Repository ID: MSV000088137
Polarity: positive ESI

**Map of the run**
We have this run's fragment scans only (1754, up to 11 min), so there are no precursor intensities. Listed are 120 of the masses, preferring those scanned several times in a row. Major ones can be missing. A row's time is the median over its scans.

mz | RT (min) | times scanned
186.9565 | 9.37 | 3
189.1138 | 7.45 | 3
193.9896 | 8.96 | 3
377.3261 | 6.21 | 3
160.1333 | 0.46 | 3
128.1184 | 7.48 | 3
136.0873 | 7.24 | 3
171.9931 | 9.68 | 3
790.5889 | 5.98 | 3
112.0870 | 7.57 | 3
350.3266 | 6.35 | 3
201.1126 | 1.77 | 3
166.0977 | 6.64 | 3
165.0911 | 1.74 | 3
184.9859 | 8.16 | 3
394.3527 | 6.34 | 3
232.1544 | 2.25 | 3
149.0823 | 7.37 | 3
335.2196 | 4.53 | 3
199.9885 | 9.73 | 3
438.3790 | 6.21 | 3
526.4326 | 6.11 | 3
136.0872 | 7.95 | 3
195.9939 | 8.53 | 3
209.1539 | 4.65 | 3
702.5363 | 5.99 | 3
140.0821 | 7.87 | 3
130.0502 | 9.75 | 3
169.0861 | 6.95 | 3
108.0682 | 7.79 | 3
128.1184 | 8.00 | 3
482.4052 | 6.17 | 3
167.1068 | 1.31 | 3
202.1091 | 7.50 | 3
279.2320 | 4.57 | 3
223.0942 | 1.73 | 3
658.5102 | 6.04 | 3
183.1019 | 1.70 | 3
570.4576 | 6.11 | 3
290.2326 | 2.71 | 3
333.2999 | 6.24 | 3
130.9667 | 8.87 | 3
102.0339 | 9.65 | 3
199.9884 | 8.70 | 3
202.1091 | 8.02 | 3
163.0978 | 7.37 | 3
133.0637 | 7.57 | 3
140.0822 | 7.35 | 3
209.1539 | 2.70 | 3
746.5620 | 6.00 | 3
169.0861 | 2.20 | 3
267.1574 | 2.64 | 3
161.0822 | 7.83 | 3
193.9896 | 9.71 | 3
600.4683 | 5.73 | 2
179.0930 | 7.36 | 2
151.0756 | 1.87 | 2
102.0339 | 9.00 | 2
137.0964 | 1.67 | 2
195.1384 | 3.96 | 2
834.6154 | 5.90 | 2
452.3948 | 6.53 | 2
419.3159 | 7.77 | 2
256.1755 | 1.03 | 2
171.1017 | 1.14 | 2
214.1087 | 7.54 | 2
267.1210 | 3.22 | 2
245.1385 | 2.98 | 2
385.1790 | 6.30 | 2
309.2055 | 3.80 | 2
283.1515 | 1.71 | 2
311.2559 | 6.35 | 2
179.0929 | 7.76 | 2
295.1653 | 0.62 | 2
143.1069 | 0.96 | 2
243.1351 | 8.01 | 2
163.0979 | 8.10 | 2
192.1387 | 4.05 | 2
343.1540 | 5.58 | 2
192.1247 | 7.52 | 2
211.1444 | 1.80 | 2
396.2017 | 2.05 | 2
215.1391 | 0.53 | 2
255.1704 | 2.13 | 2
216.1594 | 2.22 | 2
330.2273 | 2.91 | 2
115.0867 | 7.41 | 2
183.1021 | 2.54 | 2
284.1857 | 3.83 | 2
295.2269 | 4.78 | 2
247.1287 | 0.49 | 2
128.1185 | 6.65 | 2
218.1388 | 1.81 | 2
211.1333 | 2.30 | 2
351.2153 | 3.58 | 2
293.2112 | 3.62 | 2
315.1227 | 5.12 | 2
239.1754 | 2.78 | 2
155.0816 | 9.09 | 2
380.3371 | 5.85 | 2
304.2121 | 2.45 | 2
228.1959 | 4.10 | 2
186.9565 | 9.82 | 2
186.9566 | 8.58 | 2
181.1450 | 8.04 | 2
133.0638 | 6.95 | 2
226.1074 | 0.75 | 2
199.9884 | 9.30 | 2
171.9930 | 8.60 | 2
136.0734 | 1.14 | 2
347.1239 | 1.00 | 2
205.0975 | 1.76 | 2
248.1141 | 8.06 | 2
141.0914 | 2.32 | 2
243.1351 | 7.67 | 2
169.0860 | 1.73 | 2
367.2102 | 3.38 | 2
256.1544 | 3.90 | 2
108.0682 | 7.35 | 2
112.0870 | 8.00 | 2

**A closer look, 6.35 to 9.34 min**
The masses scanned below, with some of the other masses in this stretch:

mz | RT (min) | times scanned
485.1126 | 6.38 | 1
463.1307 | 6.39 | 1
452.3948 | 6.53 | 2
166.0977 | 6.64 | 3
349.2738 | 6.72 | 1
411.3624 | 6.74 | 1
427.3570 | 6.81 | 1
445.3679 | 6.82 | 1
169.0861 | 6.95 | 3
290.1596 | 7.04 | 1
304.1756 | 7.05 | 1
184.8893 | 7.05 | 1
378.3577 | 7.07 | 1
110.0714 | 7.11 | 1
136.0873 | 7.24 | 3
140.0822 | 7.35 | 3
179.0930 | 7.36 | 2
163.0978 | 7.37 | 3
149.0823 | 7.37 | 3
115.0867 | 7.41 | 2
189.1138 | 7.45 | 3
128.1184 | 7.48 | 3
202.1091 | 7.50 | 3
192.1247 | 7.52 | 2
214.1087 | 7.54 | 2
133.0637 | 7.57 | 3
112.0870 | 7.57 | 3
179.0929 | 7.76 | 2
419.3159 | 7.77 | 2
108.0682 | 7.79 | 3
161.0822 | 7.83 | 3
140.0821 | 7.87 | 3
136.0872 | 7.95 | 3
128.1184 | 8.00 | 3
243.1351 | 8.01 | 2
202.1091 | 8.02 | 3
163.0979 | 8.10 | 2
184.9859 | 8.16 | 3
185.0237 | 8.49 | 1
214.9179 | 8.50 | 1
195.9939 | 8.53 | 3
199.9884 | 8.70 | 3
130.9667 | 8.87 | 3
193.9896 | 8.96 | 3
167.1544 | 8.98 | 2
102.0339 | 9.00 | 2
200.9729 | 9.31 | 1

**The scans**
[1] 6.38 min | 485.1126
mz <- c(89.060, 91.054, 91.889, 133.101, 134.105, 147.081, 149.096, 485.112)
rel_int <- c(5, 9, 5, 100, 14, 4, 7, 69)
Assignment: Ion formula C23H21F3N2NaO3S+; adduct and structure open. This ion alone may not settle the call.

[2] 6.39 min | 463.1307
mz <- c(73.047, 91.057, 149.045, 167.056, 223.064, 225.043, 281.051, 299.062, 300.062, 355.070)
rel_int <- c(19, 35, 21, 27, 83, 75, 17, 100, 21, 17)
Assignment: Level 2: C23H25F3N2O5S | [M+H-2H2O]+ | c12c(cccc1S(=O)(=O)N1C(C)CN(c3ccc(OC(F)(F)F)cc3)CC1C)CC(C(=O)O)C2

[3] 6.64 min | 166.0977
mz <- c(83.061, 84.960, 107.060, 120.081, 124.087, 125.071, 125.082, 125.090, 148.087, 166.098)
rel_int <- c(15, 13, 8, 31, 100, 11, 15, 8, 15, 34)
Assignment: Likely formula C8H11N3O ([M+H]+, ion C8H12N3O+).
Candidates for C8H11N3O [M+H]+, with the chance of each: N-(2,5-dimethylpyrimidin-4-yl)acetamide, CC(=O)Nc1nc(C)ncc1C (in silico), p=0.09 | CC(=O)Nc1cnc(C)nc1C (in silico), p=0.04 | CC(=O)Nc1nc(C)cnc1C (in silico), p=0.04 | something else, p=0.83

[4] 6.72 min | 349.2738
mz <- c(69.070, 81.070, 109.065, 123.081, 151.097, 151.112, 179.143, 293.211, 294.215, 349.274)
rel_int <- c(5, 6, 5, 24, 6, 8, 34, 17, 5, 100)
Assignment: Assigned product ions: 293.211 C18H29O3+, 179.143 C12H19O+, 151.112 C10H15O+, 123.081 C8H11O+, 81.070 C6H9+, 69.070 C5H9+. Ion formula C22H37O3+; adduct and structure open.

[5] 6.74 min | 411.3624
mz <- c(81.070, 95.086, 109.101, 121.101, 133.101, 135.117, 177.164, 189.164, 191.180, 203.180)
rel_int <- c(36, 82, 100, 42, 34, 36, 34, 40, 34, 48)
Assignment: Ion formula C29H47O+; adduct and structure open. Class: Prenol lipids.

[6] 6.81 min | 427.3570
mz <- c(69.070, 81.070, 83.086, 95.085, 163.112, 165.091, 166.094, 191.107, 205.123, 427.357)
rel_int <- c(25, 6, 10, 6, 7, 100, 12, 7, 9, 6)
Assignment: Ion formula C29H47O2+; adduct and structure open. Class: Prenol lipids.

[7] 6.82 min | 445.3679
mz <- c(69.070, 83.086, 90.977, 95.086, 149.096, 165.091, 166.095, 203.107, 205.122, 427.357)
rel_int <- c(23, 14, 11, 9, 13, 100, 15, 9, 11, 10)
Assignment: Ion formula C29H49O3+; adduct and structure open. Class: Prenol lipids.

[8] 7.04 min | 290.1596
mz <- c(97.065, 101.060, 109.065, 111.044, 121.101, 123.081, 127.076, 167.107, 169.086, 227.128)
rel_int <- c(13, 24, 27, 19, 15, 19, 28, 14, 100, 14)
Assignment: Peaks explained: 169.086 C9H13O3+, 127.076 C7H11O2+. Likely formula C13H20O6 ([M+NH4]+, ion C13H24NO6+).
Candidates for C13H20O6 [M+NH4]+, with the chance of each: 6,8-dioxotridecanedioic acid, O=C(O)CCCCC(=O)CC(=O)CCCCC(=O)O, p=0.05 | CCC1CC(=O)OC(C)CC(=O)OC(C)CC(=O)O1, p=0.03 | CC(C)(CC(=O)CC(=O)CC(C)(C)C(=O)O)C(=O)O (in silico), p=0.03 | something else, p=0.89

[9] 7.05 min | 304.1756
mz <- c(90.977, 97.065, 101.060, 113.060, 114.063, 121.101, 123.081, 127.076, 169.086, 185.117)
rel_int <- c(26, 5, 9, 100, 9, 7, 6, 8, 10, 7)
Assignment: Likely formula C14H22O6 ([M+NH4]+, ion C14H26NO6+).

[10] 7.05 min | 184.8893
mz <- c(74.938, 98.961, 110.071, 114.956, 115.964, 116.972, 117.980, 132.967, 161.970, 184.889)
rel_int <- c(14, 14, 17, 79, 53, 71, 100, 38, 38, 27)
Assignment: Reads as inorganic or metal-containing ion.

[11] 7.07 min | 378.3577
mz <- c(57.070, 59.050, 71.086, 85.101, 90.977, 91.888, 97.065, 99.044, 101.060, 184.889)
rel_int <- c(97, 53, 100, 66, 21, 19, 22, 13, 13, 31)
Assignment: Likely formula C21H44O4 ([M+NH4]+, ion C21H48NO4+).
Candidates for C21H44O4 [M+NH4]+, with the chance of each: 1-[1-(1-dodecoxypropan-2-yloxy)propan-2-yloxy]propan-2-ol, CCCCCCCCCCCCOCC(C)OCC(C)OCC(C)O, p=0.28 | 2-[2-(2-pentadecoxyethoxy)ethoxy]ethanol, CCCCCCCCCCCCCCCOCCOCCOCCO, p=0.08 | something else, p=0.64

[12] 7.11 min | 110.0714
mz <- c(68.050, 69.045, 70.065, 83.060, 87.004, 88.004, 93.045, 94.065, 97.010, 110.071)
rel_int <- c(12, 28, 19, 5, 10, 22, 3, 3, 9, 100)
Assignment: Ion formula C5H8N3+; adduct and structure open.

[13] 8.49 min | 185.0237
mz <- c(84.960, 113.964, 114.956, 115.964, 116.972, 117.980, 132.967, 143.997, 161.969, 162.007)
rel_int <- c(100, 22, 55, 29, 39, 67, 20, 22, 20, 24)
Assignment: Reads as inorganic or metal-containing ion.

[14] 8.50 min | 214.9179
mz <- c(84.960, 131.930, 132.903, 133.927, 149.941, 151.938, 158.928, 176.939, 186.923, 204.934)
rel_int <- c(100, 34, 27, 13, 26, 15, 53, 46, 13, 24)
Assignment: Reads as inorganic or metal-containing ion.

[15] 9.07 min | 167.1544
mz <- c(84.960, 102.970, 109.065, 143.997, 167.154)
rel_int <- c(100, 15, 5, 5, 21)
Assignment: Best ion formula, uncertain: C10H19N2+. This spectrum alone may not be enough to confirm it. Much of the strong signal is not assigned to this ion.

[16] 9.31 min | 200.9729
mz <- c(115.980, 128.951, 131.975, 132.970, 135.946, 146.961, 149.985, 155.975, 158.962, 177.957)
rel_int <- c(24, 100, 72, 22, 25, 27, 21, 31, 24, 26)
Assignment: Probably not a sample metabolite as such: iron adduct ion, FeC5H7NO4+.

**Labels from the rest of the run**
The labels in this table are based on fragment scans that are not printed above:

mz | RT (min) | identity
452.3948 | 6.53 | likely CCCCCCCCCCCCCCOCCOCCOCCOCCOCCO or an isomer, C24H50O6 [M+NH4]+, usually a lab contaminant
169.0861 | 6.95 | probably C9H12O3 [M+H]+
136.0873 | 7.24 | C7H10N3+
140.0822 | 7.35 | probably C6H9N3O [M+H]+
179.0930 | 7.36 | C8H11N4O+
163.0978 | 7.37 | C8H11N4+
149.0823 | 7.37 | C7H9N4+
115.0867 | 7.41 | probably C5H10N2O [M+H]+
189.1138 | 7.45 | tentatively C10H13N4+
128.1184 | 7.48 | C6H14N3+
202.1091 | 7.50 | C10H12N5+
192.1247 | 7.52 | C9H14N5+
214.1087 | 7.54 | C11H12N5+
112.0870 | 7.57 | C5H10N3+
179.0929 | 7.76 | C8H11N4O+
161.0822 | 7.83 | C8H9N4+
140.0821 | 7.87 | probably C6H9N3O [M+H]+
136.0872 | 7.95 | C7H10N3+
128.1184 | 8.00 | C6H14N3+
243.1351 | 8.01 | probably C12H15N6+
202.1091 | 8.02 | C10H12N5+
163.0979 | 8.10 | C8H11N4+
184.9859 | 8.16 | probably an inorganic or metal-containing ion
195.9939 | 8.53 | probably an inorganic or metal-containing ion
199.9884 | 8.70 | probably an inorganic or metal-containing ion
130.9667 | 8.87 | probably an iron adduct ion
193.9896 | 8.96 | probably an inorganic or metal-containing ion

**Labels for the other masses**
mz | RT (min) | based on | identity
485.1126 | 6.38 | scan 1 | probably C23H21F3N2NaO3S+
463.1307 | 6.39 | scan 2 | putatively CC1CN(c2ccc(OC(F)(F)F)cc2)CC(C)N1S(=O)(=O)c1cccc2c1CC(C(=O)O)C2, C23H25F3N2O5S [M+H-2H2O]+
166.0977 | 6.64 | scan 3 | probably C8H11N3O [M+H]+
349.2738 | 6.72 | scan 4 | C22H37O3+
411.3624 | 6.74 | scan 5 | C29H47O+
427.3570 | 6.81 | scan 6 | C29H47O2+
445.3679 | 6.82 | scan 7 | C29H49O3+
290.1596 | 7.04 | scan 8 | probably C13H20O6 [M+NH4]+
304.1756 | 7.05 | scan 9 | probably C14H22O6 [M+NH4]+
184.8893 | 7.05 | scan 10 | probably an inorganic or metal-containing ion
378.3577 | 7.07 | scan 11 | probably C21H44O4 [M+NH4]+
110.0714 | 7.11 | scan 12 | C5H8N3+
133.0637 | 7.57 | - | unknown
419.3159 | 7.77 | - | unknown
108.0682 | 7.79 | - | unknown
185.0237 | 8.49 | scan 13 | probably an inorganic or metal-containing ion
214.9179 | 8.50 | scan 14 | probably an inorganic or metal-containing ion
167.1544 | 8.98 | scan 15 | tentatively C10H19N2+ (the spectrum may be mixed)
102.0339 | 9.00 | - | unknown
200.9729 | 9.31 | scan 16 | probably an iron adduct ion